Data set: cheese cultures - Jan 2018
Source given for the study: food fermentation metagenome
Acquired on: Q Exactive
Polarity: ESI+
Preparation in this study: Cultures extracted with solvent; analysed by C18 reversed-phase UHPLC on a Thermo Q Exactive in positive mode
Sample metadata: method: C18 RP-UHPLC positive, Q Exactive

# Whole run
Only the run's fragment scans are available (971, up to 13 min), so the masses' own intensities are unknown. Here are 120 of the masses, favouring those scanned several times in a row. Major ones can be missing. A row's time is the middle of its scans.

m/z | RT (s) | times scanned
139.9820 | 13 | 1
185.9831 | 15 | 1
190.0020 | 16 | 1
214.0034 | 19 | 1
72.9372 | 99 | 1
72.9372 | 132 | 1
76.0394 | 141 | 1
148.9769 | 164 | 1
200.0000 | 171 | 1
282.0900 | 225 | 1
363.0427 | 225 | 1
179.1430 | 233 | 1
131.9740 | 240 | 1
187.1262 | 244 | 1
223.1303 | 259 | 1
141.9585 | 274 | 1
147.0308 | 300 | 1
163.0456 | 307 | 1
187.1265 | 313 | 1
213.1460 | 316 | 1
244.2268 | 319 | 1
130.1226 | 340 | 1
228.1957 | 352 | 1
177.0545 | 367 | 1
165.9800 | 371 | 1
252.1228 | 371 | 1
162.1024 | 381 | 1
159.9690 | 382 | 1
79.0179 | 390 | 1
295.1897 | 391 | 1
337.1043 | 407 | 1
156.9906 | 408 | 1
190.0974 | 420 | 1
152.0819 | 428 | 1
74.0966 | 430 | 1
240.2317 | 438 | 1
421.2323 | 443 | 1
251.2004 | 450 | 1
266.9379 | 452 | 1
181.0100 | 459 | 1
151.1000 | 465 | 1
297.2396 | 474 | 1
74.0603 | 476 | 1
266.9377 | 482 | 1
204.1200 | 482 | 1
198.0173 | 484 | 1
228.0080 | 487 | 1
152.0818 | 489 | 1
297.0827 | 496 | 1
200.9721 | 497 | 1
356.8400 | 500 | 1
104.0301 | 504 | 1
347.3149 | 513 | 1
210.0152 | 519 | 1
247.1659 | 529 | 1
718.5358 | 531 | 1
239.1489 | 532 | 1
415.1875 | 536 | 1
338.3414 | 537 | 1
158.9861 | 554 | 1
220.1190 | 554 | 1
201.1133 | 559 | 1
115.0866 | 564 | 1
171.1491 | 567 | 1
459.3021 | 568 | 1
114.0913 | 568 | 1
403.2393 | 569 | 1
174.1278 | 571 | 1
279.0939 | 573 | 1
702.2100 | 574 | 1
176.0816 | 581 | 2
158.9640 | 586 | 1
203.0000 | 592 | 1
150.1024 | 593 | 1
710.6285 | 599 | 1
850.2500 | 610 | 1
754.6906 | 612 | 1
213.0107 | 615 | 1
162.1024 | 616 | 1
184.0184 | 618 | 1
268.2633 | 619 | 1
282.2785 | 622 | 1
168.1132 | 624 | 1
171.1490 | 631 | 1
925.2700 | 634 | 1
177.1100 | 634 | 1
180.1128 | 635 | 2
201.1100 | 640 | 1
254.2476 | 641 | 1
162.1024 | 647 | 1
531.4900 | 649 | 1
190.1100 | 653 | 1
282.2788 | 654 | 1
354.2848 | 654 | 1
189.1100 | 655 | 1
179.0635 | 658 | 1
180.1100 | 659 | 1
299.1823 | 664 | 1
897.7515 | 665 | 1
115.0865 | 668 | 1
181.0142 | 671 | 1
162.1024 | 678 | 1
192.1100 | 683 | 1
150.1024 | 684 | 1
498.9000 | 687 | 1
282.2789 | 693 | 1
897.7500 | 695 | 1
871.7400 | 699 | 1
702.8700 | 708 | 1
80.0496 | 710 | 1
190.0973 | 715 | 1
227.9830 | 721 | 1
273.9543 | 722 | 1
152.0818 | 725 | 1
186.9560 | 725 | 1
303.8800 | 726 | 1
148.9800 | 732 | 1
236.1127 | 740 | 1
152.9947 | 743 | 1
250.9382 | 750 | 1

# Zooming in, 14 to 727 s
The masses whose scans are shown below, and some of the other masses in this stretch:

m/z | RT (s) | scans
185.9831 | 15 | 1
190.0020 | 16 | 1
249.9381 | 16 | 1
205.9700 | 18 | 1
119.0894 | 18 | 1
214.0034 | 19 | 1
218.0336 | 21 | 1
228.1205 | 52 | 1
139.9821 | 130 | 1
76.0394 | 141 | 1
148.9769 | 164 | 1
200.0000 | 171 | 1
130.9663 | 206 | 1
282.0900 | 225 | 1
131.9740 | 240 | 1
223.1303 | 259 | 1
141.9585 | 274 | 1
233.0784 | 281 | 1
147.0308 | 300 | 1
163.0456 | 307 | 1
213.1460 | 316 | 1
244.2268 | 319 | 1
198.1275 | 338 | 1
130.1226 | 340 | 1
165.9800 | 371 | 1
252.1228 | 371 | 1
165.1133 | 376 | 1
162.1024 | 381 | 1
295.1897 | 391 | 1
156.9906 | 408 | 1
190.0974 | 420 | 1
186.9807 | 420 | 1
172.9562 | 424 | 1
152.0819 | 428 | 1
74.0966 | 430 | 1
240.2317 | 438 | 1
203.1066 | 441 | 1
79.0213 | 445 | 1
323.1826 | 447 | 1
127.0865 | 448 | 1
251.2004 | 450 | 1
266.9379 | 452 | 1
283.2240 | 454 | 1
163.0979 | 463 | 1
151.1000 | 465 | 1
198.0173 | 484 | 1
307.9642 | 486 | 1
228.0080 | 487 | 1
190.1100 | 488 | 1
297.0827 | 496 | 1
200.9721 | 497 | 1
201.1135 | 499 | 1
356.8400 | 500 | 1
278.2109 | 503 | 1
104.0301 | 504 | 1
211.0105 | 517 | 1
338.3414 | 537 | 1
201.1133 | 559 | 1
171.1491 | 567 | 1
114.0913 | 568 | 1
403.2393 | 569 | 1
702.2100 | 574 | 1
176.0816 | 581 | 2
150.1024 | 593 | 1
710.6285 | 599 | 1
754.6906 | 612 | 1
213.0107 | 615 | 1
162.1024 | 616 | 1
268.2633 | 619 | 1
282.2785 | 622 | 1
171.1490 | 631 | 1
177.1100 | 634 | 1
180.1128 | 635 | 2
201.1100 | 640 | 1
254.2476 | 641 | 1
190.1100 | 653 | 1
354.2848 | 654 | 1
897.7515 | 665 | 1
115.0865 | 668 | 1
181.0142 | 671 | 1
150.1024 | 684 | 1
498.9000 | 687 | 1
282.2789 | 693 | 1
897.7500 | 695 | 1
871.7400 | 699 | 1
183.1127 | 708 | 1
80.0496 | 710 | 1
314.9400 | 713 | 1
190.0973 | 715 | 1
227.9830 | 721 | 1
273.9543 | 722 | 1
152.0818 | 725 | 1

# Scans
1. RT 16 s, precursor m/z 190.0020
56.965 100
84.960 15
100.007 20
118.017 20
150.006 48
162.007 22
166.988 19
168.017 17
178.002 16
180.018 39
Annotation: Probably not a sample metabolite as such: calcium adduct ion, CaC4H8NO5+.

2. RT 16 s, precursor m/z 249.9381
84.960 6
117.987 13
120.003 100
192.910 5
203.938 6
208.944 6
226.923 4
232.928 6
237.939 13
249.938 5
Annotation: Likely inorganic or metal-containing ion.

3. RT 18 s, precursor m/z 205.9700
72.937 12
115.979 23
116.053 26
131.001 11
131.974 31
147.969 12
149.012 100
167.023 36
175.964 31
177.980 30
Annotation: Probably not a sample metabolite as such: iron adduct ion, FeC5H10O3S+.

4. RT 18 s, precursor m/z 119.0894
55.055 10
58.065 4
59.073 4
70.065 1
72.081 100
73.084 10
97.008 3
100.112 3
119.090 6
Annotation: No confident formula. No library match.

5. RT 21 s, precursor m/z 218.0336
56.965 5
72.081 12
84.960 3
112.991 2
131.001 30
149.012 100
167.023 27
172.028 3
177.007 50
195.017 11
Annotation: Likely metal adduct ion.

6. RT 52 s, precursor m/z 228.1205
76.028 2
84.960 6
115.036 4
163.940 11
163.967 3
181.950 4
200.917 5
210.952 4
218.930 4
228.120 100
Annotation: Ion formula C9H19NNaO4+; adduct and structure open. This ion alone may not settle the call.

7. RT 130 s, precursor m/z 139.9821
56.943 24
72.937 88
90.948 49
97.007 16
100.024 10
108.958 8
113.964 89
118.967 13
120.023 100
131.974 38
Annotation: Likely inorganic or metal-containing ion.

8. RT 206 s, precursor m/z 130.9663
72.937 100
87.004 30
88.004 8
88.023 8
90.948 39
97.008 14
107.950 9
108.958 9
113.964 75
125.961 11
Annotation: Probably not a sample metabolite as such: iron adduct ion, FeC2H5NO2+.

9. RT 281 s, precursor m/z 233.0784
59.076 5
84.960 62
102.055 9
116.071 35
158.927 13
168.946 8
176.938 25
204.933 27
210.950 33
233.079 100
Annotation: Likely inorganic or metal-containing ion.

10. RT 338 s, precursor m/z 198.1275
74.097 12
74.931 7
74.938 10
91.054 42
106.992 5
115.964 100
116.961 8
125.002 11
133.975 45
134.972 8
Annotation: Ion formula C14H16N+; adduct and structure open. A better scan would help confirm this. Some main peaks are unassigned, so the spectrum may be mixed.

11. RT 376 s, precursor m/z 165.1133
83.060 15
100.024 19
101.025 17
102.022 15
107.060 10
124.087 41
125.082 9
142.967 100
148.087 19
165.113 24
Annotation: Ion formula C8H13N4+; adduct and structure open. Some main peaks are unassigned, so the spectrum may be mixed.

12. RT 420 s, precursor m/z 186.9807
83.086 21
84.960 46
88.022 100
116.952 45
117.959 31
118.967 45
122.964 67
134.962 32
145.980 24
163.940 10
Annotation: Likely inorganic or metal-containing ion.

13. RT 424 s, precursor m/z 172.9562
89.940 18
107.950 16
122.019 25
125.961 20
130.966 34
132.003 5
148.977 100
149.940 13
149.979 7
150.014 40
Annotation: Likely inorganic or metal-containing ion.

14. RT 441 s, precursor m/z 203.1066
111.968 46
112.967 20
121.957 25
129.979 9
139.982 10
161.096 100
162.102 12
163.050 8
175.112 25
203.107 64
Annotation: Ion formula probably C13H15O2+.
Peaks:
m/z 203.107 C13H15O2+ (precursor)
m/z 175.112 C12H15O+ loss of CO
m/z 161.096 C11H13O+ loss of C2H2O

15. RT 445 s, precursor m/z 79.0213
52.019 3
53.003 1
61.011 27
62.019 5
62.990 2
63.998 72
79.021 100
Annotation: Ion formula probably C2H7OS+.
Peaks:
m/z 79.021 C2H7OS+ (precursor)
m/z 61.011 C2H5S+ loss of H2O
Structure candidates for C2H6OS [M+H]+, most likely first:
Dimethyl sulfoxide, C[S+](C)[O-] (41%)
2-Mercaptoethanol, OCCS (4%)
something else (55%)

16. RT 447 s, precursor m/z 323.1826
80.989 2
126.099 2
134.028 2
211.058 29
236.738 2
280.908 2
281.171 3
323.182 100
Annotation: Mass differences fit C2H2O to 281.171. Ranked ion formulas (unconfirmed): C14H31N2O2S2+ 0.12. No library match.

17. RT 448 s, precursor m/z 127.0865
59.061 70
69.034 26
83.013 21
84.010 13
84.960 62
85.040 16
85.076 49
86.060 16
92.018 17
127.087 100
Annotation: [M+H]+ of C6H10N2O; best candidate, uncertain: 2,4-dimethyl-4,5-dihydro-1H-pyrimidin-6-one, CC1=NC(C)CC(=O)N1.
Peaks:
m/z 127.087 C6H11N2O+ (precursor)
m/z 86.060 C4H8NO+ loss of C2H3N
m/z 85.076 C4H9N2+ loss of C2H2O
m/z 85.040 C3H5N2O+ loss of C3H6
m/z 69.034 C4H5O+ loss of C2H6N2
m/z 59.061 C2H7N2+ loss of C4H4O
Structure candidates for C6H10N2O [M+H]+, most likely first:
2,4-dimethyl-4,5-dihydro-1H-pyrimidin-6-one, CC1=NC(C)CC(=O)N1 (62%)
2-methyl-1,4,5,6-tetrahydro-1,3-diazepin-7-one, CC1=NCCCC(=O)N1 (4%)
something else (34%)

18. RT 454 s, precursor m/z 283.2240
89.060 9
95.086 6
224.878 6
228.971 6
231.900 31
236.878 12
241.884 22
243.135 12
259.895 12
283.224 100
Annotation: No confident formula. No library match.

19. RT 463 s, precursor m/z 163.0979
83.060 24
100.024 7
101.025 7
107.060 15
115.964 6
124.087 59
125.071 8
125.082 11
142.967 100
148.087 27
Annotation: Ion formula probably C8H11N4+. The call may need more than this one scan.

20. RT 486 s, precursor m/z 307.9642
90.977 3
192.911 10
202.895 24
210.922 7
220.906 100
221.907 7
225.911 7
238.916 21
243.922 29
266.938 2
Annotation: Likely inorganic or metal-containing ion.

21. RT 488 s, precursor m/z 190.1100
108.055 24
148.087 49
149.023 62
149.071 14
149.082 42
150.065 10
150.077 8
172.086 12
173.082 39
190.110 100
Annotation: Mass differences fit NH3 to 173.082. No confident formula. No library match.

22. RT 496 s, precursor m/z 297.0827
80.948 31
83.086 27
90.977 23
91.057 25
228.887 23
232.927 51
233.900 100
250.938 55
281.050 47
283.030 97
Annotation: Likely metal adduct ion.

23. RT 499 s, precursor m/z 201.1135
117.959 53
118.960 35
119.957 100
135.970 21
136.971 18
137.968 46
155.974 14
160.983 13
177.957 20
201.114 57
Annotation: Likely inorganic or metal-containing ion.

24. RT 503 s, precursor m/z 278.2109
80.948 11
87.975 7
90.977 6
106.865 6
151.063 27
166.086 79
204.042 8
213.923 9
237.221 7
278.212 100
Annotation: [M+H]+ of C17H27NO2; best candidate, uncertain: 2-Ethylhexyl 4-(dimethylamino)benzoate, CCCCC(CC)COC(=O)c1ccc(N(C)C)cc1. Likely class: Benzene and substituted derivatives. A better scan would help confirm this.
Peaks:
m/z 278.212 C17H28NO2+ (precursor)
m/z 166.086 C9H12NO2+ loss of C8H16
m/z 151.063 C8H9NO2+•
Structure candidates for C17H27NO2 [M+H]+, most likely first:
2-Ethylhexyl 4-(dimethylamino)benzoate, CCCCC(CC)COC(=O)c1ccc(N(C)C)cc1 (57%)
Terbucarb, CNC(=O)Oc1c(C(C)(C)C)cc(C)cc1C(C)(C)C (31%)
something else (12%)

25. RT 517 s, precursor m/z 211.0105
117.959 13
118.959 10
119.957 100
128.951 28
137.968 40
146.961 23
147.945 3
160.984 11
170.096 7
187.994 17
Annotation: Likely inorganic or metal-containing ion.

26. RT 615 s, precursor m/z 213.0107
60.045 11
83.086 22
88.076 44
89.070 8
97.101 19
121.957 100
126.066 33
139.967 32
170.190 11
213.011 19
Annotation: No confident formula. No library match.

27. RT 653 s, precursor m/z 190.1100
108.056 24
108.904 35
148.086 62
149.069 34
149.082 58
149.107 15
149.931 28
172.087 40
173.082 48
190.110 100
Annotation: No confident formula. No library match.

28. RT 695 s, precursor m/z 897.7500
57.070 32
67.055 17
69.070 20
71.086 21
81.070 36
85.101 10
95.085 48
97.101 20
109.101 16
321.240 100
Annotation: Ion formula probably C55H102NaO7+.
Peaks:
m/z 321.240 C18H34NaO3+
m/z 109.101 C8H13+
m/z 97.101 C7H13+
m/z 95.085 C7H11+
m/z 85.101 C6H13+
m/z 81.070 C6H9+
m/z 71.086 C5H11+
m/z 69.070 C5H9+
m/z 67.055 C5H7+
m/z 57.070 C4H9+

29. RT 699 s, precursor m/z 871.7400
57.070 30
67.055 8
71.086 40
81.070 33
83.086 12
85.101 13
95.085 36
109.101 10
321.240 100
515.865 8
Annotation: Ion formula probably C53H100NaO7+.
Peaks:
m/z 321.240 C18H34NaO3+
m/z 109.101 C8H13+
m/z 95.085 C7H11+
m/z 85.101 C6H13+
m/z 83.086 C6H11+
m/z 81.070 C6H9+
m/z 71.086 C5H11+
m/z 67.055 C5H7+
m/z 57.070 C4H9+

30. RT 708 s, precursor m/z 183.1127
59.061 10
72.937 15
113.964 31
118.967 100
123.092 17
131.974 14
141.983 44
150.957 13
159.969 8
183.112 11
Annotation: Ion formula probably C9H15N2O2+. The call may need more than this one scan. Some main peaks are unassigned, so the spectrum may be mixed.

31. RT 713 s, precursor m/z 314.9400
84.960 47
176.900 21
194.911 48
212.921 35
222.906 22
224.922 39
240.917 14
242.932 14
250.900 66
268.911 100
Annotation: Likely inorganic or metal-containing ion.

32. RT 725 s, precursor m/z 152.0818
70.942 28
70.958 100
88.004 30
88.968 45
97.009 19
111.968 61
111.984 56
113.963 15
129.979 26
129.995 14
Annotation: Ion formula probably C7H10N3O+. The call may need more than this one scan. Some main peaks are unassigned, so the spectrum may be mixed.

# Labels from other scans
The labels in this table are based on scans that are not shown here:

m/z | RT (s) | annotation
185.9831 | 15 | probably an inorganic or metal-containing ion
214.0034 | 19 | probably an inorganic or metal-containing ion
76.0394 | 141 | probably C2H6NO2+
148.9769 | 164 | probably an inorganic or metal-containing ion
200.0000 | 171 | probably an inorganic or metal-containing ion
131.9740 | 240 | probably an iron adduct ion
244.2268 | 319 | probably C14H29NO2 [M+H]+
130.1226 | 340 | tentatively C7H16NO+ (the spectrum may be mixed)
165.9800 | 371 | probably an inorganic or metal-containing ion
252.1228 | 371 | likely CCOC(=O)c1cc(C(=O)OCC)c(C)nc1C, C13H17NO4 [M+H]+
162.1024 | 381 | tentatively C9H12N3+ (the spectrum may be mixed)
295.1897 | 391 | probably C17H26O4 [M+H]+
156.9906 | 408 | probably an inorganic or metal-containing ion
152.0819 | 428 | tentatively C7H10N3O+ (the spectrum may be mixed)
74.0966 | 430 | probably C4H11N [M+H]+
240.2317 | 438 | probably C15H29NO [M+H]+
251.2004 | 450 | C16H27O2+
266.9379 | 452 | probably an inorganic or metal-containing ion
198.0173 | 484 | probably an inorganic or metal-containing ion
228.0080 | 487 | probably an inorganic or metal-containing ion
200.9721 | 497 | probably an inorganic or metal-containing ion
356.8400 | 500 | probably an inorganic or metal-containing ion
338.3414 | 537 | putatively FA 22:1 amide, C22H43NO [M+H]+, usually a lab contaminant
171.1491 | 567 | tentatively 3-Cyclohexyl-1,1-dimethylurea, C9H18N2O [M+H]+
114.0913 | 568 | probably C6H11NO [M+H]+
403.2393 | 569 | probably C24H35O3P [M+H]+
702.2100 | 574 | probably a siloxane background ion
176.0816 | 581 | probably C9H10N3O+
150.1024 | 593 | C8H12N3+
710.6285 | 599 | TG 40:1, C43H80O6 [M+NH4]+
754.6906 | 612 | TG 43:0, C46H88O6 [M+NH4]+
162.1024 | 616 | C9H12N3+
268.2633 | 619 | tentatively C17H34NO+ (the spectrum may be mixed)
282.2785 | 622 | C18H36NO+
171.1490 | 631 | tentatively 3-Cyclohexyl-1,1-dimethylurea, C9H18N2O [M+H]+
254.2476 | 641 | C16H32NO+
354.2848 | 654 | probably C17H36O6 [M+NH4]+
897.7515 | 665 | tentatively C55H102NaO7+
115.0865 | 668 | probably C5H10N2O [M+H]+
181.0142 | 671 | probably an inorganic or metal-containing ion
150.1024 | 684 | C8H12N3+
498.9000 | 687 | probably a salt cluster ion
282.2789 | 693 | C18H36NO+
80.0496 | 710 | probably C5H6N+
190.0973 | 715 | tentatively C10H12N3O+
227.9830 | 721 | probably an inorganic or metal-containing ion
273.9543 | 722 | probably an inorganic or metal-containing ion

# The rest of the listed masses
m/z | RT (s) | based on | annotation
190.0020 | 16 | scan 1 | probably a calcium adduct ion
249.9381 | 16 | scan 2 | probably an inorganic or metal-containing ion
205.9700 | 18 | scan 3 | probably an iron adduct ion
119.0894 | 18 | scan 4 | no label
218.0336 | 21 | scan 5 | probably a metal adduct ion
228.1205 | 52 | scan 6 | probably C9H19NNaO4+
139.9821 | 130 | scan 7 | probably an inorganic or metal-containing ion
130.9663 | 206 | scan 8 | probably an iron adduct ion
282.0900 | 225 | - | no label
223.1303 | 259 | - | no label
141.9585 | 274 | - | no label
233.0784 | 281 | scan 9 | probably an inorganic or metal-containing ion
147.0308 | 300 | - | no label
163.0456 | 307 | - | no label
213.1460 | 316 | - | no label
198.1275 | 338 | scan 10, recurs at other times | probably C14H16N+ (the spectrum may be mixed) (perhaps background, or a peak's tail)
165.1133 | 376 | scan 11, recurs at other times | probably C8H13N4+ (the spectrum may be mixed) (perhaps background, or a peak's tail)
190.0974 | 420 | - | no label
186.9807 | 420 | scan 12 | probably an inorganic or metal-containing ion
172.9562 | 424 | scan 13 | probably an inorganic or metal-containing ion
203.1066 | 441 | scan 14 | tentatively C13H15O2+
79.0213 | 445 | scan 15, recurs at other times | tentatively C2H7OS+ (perhaps background, or a peak's tail)
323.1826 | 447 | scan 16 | no label
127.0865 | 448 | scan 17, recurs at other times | tentatively 2,4-dimethyl-4,5-dihydro-1H-pyrimidin-6-one, C6H10N2O [M+H]+ (perhaps background, or a peak's tail)
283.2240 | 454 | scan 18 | no label
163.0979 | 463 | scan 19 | tentatively C8H11N4+
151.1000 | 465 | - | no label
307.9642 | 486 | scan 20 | probably an inorganic or metal-containing ion
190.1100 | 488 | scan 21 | no label
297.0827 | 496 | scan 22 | probably a metal adduct ion
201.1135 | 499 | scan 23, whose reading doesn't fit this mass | no label
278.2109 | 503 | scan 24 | tentatively 2-Ethylhexyl 4-(dimethylamino)benzoate, C17H27NO2 [M+H]+
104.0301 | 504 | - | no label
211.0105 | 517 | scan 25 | probably an inorganic or metal-containing ion
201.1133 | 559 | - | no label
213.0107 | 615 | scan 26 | no label
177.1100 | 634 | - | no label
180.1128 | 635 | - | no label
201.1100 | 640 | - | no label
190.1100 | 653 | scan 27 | no label
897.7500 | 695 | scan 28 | tentatively C55H102NaO7+
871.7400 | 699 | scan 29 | tentatively C53H100NaO7+
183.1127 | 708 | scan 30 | tentatively C9H15N2O2+ (the spectrum may be mixed)
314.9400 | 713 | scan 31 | probably an inorganic or metal-containing ion
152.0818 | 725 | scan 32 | tentatively C7H10N3O+ (the spectrum may be mixed)